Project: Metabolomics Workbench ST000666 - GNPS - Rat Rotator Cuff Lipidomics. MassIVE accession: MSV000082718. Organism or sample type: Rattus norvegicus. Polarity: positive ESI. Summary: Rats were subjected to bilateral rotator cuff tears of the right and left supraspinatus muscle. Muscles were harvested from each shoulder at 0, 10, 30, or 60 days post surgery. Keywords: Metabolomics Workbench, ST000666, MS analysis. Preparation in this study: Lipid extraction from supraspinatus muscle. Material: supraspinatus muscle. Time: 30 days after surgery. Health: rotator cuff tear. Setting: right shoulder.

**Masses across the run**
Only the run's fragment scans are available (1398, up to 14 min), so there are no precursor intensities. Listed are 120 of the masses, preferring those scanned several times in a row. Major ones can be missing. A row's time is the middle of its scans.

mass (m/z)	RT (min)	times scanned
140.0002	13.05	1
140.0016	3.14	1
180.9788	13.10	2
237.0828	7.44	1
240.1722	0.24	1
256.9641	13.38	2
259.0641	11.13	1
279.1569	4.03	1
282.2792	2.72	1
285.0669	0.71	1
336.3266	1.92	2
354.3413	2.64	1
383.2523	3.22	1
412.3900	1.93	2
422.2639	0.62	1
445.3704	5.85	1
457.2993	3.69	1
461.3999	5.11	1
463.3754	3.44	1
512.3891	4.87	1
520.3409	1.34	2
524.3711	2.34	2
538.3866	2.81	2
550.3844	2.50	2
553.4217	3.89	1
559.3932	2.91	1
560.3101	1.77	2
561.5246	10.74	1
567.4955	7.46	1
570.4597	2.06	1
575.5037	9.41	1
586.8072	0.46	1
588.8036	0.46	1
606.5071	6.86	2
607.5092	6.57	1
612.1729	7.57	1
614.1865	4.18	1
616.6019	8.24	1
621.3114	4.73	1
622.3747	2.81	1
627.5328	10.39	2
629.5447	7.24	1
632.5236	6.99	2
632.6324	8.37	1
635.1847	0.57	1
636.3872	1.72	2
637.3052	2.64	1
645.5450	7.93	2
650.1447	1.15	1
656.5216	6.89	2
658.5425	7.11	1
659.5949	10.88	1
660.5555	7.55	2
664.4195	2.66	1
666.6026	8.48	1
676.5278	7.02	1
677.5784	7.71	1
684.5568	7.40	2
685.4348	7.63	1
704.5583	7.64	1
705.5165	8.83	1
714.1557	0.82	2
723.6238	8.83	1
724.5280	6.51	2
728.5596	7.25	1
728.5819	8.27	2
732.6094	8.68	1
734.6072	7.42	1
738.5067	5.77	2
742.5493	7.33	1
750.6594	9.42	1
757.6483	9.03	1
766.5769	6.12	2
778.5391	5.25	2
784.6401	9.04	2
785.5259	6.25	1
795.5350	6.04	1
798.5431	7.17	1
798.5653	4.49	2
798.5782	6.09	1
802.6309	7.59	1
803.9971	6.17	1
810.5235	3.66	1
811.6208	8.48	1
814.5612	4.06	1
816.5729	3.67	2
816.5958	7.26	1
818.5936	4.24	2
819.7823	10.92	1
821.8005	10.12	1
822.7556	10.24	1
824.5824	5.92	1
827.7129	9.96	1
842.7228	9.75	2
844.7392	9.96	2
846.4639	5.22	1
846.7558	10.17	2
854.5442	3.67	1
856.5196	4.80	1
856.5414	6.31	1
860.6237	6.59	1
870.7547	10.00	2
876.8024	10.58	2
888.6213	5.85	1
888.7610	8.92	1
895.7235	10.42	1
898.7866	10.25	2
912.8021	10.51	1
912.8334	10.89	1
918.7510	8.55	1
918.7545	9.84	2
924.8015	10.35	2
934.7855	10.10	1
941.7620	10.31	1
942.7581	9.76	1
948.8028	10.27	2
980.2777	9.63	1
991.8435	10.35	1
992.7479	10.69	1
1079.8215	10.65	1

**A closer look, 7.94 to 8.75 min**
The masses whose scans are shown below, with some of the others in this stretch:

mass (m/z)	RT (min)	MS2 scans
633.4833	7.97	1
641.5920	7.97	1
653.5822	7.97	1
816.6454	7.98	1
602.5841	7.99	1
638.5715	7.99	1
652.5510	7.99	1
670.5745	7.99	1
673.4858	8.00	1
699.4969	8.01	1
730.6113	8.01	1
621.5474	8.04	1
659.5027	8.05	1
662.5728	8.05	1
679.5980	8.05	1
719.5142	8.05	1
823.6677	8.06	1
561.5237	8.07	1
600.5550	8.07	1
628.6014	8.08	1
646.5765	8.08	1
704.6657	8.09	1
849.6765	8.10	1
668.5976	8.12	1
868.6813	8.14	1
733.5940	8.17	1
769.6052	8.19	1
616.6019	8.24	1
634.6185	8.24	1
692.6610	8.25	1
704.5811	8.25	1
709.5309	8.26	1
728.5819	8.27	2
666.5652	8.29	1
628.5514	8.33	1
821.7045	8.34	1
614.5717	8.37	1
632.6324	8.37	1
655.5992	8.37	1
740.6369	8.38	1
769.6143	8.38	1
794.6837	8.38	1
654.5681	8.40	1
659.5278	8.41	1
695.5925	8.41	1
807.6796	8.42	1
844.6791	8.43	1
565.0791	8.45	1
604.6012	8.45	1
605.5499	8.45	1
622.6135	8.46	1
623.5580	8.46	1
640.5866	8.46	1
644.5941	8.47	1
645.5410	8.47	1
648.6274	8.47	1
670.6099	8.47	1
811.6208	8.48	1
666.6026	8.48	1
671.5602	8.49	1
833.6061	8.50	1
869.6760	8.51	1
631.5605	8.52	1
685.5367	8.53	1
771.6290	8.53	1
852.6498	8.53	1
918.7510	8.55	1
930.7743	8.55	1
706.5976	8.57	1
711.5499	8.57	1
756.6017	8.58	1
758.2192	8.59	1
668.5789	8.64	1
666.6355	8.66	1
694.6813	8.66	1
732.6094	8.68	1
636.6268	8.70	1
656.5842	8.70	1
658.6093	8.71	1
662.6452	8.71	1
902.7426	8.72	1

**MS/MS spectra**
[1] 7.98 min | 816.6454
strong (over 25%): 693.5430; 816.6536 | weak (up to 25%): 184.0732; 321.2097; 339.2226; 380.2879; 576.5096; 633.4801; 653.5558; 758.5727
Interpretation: phosphatidylcholine; PC 38:1; C46H90NO8P; [M+H]+. Only the total of carbons and double bonds is known.
Assigned peaks: 816.6536 precursor; 758.5727 C42H81NO8P+ loss of C4H10; 693.5430 C38H78O8P+ loss of C8H13N; 576.5096 C33H71NO4P+; 184.0732 C5H15NO4P+

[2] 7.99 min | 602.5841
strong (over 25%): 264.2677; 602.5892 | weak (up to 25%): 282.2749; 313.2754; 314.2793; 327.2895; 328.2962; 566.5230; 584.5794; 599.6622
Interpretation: Ion formula probably C40H76NO2+. A better scan would help confirm this.
Assigned peaks: 602.5892 precursor; 584.5794 C40H74NO+ loss of H2O; 313.2754 C22H35N+•; 264.2677 C18H34N+

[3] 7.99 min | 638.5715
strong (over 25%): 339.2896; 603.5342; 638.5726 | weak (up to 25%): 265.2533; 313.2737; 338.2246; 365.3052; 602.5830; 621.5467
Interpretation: DG 18:1_18:1, C39H72O5, [M+NH4]+; diacylglycerol by its class-specific fragments. Double-bond positions are not determined.
Assigned peaks: 638.5726 precursor; 621.5467 C39H73O5+ loss of NH3; 603.5342 C39H71O4+ loss of H2O + NH3; 339.2896 C21H39O3+; 265.2533 C18H33O+

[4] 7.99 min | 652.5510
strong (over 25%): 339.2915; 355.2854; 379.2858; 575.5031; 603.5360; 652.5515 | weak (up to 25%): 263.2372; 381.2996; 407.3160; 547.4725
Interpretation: Ion formula C39H74NO6+; adduct and structure open. Likely class: Glycerolipids.
Assigned peaks: 652.5515 precursor; 575.5031 C37H67O4+ loss of C2H7NO2; 547.4725 C35H63O4+ loss of C4H11NO2; 407.3160 C25H43O4+; 381.2996 C23H41O4+; 379.2858 C23H39O4+; 355.2854 C21H39O4+; 339.2915 C21H39O3+; 263.2372 C18H31O+

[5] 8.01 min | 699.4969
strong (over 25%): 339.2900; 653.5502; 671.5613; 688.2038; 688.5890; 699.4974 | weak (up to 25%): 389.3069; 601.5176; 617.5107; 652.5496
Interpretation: Ion formula probably C39H72O8P+. Some main peaks are unassigned, so the spectrum may be mixed.

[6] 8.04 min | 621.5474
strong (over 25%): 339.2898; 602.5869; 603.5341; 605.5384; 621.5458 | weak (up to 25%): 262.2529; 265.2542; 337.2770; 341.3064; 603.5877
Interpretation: Elutes with scan 3, and the two masses fit one molecule, C39H72O5, as [M+NH4]+ there and [M+H]+ here. The ion is then C39H73O5+.
Assigned peaks: 621.5458 precursor; 603.5341 C39H71O4+ loss of H2O; 341.3064 C21H41O3+; 339.2898 C21H39O3+; 265.2542 C18H33O+

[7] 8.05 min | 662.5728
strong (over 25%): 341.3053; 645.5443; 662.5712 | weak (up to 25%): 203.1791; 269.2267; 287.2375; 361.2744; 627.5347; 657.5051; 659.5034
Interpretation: DG 18:0_20:4, C41H72O5, [M+NH4]+; diacylglycerol by its class-specific fragments.
Assigned peaks: 662.5712 precursor; 645.5443 C41H73O5+ loss of NH3; 627.5347 C41H71O4+ loss of H2O + NH3; 361.2744 C23H37O3+; 341.3053 C21H41O3+; 287.2375 C20H31O+; 269.2267 C20H29+; 203.1791 C15H23+

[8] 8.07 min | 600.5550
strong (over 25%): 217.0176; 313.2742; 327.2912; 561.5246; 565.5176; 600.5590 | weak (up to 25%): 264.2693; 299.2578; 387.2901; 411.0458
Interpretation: Lipid: DG 16:0_17:0 (C36H70O5, [M+NH4]+). Branching and the place of the chain on the backbone are not determined.
Assigned peaks: 600.5590 precursor; 565.5176 C36H69O4+ loss of H2O + NH3; 327.2912 C20H39O3+; 313.2742 C19H37O3+; 299.2578 C18H35O3+; 264.2693 C18H34N+

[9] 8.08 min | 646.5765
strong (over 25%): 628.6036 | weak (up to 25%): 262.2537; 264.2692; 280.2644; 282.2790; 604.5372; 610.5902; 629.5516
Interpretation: Ion formula C41H76NO4+; adduct and structure open. Some main peaks are unassigned, so the spectrum may be mixed.

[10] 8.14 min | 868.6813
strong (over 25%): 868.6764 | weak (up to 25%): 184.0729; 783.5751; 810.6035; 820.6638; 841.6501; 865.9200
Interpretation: phosphatidylcholine; PC 42:3; C50H94NO8P; [M+H]+.
Assigned peaks: 868.6764 precursor; 810.6035 C46H85NO8P+ loss of C4H10; 184.0729 C5H15NO4P+

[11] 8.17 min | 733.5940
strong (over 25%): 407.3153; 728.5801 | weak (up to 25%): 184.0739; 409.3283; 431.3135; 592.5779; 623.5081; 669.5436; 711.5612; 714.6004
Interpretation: Ion formula probably C41H83NO7P+. What was isolated is the M+1 isotope of that ion.

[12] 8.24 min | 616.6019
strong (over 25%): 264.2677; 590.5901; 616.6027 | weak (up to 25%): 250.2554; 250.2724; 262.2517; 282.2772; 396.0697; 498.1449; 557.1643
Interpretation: Level 4: C41H78NO2+.
Assigned peaks: 616.6027 precursor; 590.5901 C39H76NO2+ loss of C2H2; 264.2677 C18H34N+

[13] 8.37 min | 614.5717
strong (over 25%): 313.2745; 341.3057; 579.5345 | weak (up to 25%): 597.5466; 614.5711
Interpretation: diacylglycerol; DG 16:0_18:0; C37H72O5; [M+NH4]+.
Assigned peaks: 614.5711 precursor; 579.5345 C37H71O4+ loss of H2O + NH3; 341.3057 C21H41O3+; 313.2745 C19H37O3+

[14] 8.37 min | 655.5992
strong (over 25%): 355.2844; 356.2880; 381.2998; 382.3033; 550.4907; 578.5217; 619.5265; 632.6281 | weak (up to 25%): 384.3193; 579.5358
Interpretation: Ion formula probably C39H79N2O5+.

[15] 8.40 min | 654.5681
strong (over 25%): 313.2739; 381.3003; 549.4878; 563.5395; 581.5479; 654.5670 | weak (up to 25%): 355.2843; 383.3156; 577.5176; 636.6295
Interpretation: C39H76NO6+; most likely C39H72O6 as [M+NH4]+. No structure assigned. Likely class: Glycerolipids.
Assigned peaks: 581.5479 C37H73O4+ loss of C2H3NO2; 577.5176 C37H69O4+ loss of C2H7NO2; 563.5395 C37H71O3+ loss of C2H5NO3; 549.4878 C35H65O4+ loss of C4H11NO2; 383.3156 C23H43O4+; 381.3003 C23H41O4+; 355.2843 C21H39O4+; 313.2739 C19H37O3+

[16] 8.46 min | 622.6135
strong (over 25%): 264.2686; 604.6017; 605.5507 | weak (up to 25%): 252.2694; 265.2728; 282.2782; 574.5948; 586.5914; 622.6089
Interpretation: Lipid: Cer 18:1;O2/22:0 (C40H79NO3, [M+H]+).
Assigned peaks: 622.6089 precursor; 604.6017 C40H78NO2+ loss of H2O; 586.5914 C40H76NO+ loss of 2 H2O; 282.2782 C18H36NO+; 264.2686 C18H34N+

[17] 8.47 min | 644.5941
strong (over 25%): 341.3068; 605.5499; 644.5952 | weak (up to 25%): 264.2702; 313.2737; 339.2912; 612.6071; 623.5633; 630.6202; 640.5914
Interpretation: Appears at about the same time as scan 16, and together they fit one molecule, C40H79NO3, as [M+H]+ there and [M+Na]+ here. The ion is then C40H79NNaO3+.

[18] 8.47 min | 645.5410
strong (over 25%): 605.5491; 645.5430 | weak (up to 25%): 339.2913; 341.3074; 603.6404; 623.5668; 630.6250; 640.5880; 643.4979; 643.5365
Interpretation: C39H74NaO5+; most likely C39H74O5 as [M+Na]+. No structure assigned. Likely class: Glycerolipids.
Assigned peaks: 645.5430 precursor; 339.2913 C21H39O3+

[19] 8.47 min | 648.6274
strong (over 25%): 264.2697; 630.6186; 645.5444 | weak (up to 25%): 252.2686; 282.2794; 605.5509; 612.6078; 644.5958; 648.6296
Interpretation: The fragments point to ceramide: Cer 18:1;O2/24:1, C42H81NO3, [M+H]+.
Assigned peaks: 648.6296 precursor; 630.6186 C42H80NO2+ loss of H2O; 612.6078 C42H78NO+ loss of 2 H2O; 282.2794 C18H36NO+; 264.2697 C18H34N+

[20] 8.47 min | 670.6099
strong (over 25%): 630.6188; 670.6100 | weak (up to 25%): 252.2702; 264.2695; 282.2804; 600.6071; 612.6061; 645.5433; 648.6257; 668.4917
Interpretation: Elutes with scan 19, and together they fit one molecule, C42H81NO3, as [M+H]+ there and [M+Na]+ here. A weak lead: Cer 42:2;O2, C42H81NO3, [M+Na]+.
Assigned peaks: 670.6100 precursor; 282.2804 C18H36NO+; 264.2695 C18H34N+; 252.2702 C17H34N+

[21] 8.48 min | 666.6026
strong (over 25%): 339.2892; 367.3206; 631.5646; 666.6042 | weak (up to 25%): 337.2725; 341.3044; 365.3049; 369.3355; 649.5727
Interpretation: DG 38:2, C41H76O5, [M+NH4]+; diacylglycerol by its class-specific fragments. Sum composition; the individual chains are not resolved.
Assigned peaks: 666.6042 precursor; 631.5646 C41H75O4+ loss of H2O + NH3; 367.3206 C23H43O3+; 365.3049 C23H41O3+; 341.3044 C21H41O3+; 339.2892 C21H39O3+

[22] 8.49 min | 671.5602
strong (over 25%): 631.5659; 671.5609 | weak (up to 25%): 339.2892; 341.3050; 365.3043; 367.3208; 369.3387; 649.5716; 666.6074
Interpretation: Comes out with scan 21, and the two masses fit one molecule, C41H76O5, as [M+NH4]+ there and [M+Na]+ here. So this ion is probably C41H76NaO5+.
Assigned peaks: 671.5609 precursor; 341.3050 C21H41O3+

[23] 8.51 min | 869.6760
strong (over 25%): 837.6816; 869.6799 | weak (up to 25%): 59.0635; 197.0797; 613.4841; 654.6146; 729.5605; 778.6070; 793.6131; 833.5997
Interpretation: Ion formula probably C49H94N2O8P+. Another ion of the same compound would help confirm this.

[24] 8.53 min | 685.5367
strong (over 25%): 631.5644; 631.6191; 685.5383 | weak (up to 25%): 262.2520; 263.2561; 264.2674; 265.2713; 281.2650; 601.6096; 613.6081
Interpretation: Ion formula probably C41H74NaO6+. A better scan would help confirm this. Some main peaks are unassigned, so the spectrum may be mixed.

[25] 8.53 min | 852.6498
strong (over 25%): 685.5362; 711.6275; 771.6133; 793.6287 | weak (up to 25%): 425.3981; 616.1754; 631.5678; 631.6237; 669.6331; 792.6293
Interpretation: Level 3: PE 44:4 | C49H90NO8P | [M+H]+. Sum composition; the individual chains are not resolved.
Assigned peaks: 792.6293 C47H87NO6P+ loss of C2H4O2; 711.6275 C47H83O4+ loss of C2H8NO4P; 669.6331 C42H86O3P+ loss of C7H5NO5; 631.5678 C41H75O4+; 425.3981 C27H53O3+

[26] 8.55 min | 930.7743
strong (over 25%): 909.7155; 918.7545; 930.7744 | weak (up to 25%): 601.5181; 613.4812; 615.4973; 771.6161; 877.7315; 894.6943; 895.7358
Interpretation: Ion formula C57H104NO8+; adduct and structure open. A better scan would help confirm this.

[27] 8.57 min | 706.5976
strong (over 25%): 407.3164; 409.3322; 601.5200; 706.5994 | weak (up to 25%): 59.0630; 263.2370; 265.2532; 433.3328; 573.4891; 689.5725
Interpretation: C43H80NO6+; most likely C43H76O6 as [M+NH4]+. No structure assigned. Likely class: Glycerolipids.
Assigned peaks: 706.5994 precursor; 689.5725 C43H77O6+ loss of NH3; 601.5200 C39H69O4+ loss of C4H11NO2; 409.3322 C25H45O4+; 407.3164 C25H43O4+; 263.2370 C18H31O+

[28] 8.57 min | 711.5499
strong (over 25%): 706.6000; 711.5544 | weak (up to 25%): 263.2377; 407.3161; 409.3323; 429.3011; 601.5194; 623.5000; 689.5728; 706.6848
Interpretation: Ion formula C43H76NaO6+; adduct and structure open. Likely class: Glycerolipids. Another ion of the same compound would help confirm this.
Assigned peaks: 711.5544 precursor; 623.5000 C39H68NaO4+ loss of C4H8O2; 409.3323 C25H45O4+; 407.3161 C25H43O4+

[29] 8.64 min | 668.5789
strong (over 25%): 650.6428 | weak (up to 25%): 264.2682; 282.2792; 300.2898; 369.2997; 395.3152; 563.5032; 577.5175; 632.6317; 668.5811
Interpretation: Ion formula probably C40H78NO6+. A better scan would help confirm this.

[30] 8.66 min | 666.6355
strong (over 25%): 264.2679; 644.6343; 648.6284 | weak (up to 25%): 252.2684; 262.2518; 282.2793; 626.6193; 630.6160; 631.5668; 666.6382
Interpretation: Ion formula probably C42H84NO4+. A better scan would help confirm this.
Assigned peaks: 666.6382 precursor; 648.6284 C42H82NO3+ loss of H2O; 630.6160 C42H80NO2+ loss of 2 H2O; 282.2793 C18H36NO+; 264.2679 C18H34N+; 262.2518 C18H32N+; 252.2684 C17H34N+

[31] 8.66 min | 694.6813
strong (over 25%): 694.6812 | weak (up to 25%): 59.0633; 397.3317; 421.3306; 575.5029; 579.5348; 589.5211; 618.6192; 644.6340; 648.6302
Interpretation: Reads as inorganic or metal-containing ion. A better scan would help confirm this.

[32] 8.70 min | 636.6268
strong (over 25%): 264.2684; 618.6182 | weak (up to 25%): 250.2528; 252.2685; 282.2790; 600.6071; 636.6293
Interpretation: Fragments are those of a ceramide. Mass fits Cer 18:1;O2/23:0, C41H81NO3, as [M+H]+.
Assigned peaks: 636.6293 precursor; 618.6182 C41H80NO2+ loss of H2O; 600.6071 C41H78NO+ loss of 2 H2O; 282.2790 C18H36NO+; 264.2684 C18H34N+

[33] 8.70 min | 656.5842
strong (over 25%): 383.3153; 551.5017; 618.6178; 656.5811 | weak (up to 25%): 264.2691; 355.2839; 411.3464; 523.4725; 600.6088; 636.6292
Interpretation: Ion formula C39H78NO6+; adduct and structure open. Likely class: Glycerolipids.
Assigned peaks: 656.5811 precursor; 551.5017 C35H67O4+ loss of C4H11NO2; 523.4725 C33H63O4+ loss of C6H15NO2; 411.3464 C25H47O4+; 383.3153 C23H43O4+; 355.2839 C21H39O4+; 264.2691 C18H34N+

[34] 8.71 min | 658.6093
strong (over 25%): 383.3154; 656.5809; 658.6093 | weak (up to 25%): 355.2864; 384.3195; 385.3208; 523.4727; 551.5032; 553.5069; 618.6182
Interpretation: Comes out with scan 32, and the two masses fit one molecule, C41H81NO3, as [M+H]+ there and [M+Na]+ here. That would make the ion C41H81NNaO3+.

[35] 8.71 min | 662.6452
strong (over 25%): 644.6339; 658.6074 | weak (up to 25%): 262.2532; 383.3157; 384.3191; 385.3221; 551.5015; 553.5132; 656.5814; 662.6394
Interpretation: Ion formula C43H84NO3+; adduct and structure open. A better scan would help confirm this. Some main peaks are unassigned, so the spectrum may be mixed.

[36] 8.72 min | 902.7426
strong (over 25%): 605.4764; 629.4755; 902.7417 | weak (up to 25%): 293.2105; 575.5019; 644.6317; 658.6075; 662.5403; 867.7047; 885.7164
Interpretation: Ion formula C55H100NO8+; adduct and structure open.
Assigned peaks: 902.7417 precursor; 885.7164 C55H97O8+ loss of NH3; 867.7047 C55H95O7+ loss of H2O + NH3; 644.6317 C43H82NO2+; 629.4755 C39H65O6+; 605.4764 C37H65O6+; 575.5019 C37H67O4+; 293.2105 C18H29O3+

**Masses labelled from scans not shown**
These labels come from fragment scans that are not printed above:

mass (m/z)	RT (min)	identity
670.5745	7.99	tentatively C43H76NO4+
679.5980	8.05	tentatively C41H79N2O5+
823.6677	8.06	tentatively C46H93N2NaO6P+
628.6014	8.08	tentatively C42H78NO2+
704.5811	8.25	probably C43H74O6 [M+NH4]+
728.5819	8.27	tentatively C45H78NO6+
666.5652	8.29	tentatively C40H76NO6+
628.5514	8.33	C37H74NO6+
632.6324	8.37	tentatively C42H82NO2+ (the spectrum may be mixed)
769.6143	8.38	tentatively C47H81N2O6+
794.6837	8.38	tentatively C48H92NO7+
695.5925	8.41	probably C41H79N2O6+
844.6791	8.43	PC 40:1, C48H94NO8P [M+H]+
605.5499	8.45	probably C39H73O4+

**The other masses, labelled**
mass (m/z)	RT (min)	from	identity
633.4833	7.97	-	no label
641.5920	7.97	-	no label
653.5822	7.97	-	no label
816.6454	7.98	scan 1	PC 38:1, C46H90NO8P [M+H]+
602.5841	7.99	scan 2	tentatively C40H76NO2+
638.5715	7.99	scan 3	DG 18:1_18:1, C39H72O5 [M+NH4]+
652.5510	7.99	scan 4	C39H74NO6+
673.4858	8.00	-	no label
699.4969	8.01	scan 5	tentatively C39H72O8P+ (the spectrum may be mixed)
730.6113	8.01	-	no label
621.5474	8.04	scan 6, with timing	probably [M+H]+ of the molecule that gives 638.5715 (DG 18:1_18:1)
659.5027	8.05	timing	probably [M+K]+ of the molecule that gives 638.5715 (DG 18:1_18:1)
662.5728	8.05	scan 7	DG 18:0_20:4, C41H72O5 [M+NH4]+
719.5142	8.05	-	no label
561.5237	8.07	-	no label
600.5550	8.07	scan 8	DG 16:0_17:0, C36H70O5 [M+NH4]+
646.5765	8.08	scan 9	probably C41H76NO4+ (the spectrum may be mixed)
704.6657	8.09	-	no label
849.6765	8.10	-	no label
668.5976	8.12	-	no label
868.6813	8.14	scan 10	PC 42:3, C50H94NO8P [M+H]+
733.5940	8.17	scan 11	perhaps an isotope peak of C41H83NO7P+
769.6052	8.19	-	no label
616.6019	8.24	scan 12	C41H78NO2+
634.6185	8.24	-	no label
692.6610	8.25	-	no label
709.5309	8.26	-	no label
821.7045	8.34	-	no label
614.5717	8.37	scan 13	DG 16:0_18:0, C37H72O5 [M+NH4]+
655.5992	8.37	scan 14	tentatively C39H79N2O5+
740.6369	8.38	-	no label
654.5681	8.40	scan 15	probably C39H72O6 [M+NH4]+
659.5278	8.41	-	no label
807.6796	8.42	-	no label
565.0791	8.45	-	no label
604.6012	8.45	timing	probably [M+H-H2O]+ of the molecule that gives 622.6135 (Cer 18:1;O2/22:0)
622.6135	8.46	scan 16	Cer 18:1;O2/22:0, C40H79NO3 [M+H]+
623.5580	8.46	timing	probably [M+H]+ of the molecule that gives 645.5410 (C39H74O5)
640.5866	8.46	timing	probably [M+NH4]+ of the molecule that gives 645.5410 (C39H74O5)
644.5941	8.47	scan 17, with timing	probably [M+Na]+ of the molecule that gives 622.6135 (Cer 18:1;O2/22:0)
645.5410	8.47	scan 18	probably C39H74O5 [M+Na]+
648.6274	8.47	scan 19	Cer 18:1;O2/24:1, C42H81NO3 [M+H]+
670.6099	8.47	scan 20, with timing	probably [M+Na]+ of the molecule that gives 648.6274 (Cer 18:1;O2/24:1)
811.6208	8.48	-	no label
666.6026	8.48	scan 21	DG 38:2, C41H76O5 [M+NH4]+
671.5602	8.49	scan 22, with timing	probably [M+Na]+ of the molecule that gives 666.6026 (DG 38:2)
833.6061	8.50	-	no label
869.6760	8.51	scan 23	tentatively C49H94N2O8P+
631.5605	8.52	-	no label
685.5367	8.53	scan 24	tentatively C41H74NaO6+ (the spectrum may be mixed)
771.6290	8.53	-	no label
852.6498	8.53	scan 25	PE 44:4, C49H90NO8P [M+H]+
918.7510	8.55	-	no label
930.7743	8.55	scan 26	probably C57H104NO8+
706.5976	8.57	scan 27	probably C43H76O6 [M+NH4]+
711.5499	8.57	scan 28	probably C43H76NaO6+
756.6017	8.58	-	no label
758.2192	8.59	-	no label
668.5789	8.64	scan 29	tentatively C40H78NO6+
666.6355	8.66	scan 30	tentatively C42H84NO4+
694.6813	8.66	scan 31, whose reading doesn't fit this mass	no label
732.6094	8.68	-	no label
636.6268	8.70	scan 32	Cer 18:1;O2/23:0, C41H81NO3 [M+H]+
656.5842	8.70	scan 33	C39H78NO6+
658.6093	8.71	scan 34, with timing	probably [M+Na]+ of the molecule that gives 636.6268 (Cer 18:1;O2/23:0)
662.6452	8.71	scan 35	probably C43H84NO3+ (the spectrum may be mixed)
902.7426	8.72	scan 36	C55H100NO8+

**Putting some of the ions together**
- At 7.99 min, 3 masses probably come from one molecule, DG 18:1_18:1 (C39H72O5): 638.5715 [M+NH4]+, 621.5474 [M+H]+ and 659.5027 [M+K]+.
- At 8.46 min, 3 masses probably come from one molecule, Cer 18:1;O2/22:0 (C40H79NO3): 622.6135 [M+H]+, 644.5941 [M+Na]+ and 604.6012 [M+H-H2O]+.
- At 8.47 min, 3 masses probably come from one molecule, C39H74O5: 645.5410 [M+Na]+, 623.5580 [M+H]+ and 640.5866 [M+NH4]+.
- At 8.47 min, 2 masses probably come from one molecule, Cer 18:1;O2/24:1 (C42H81NO3): 648.6274 [M+H]+ and 670.6099 [M+Na]+.
- At 8.48 min, 2 masses probably come from one molecule, DG 38:2 (C41H76O5): 666.6026 [M+NH4]+ and 671.5602 [M+Na]+.
- At 8.70 min, 2 masses probably come from one molecule, Cer 18:1;O2/23:0 (C41H81NO3): 636.6268 [M+H]+ and 658.6093 [M+Na]+.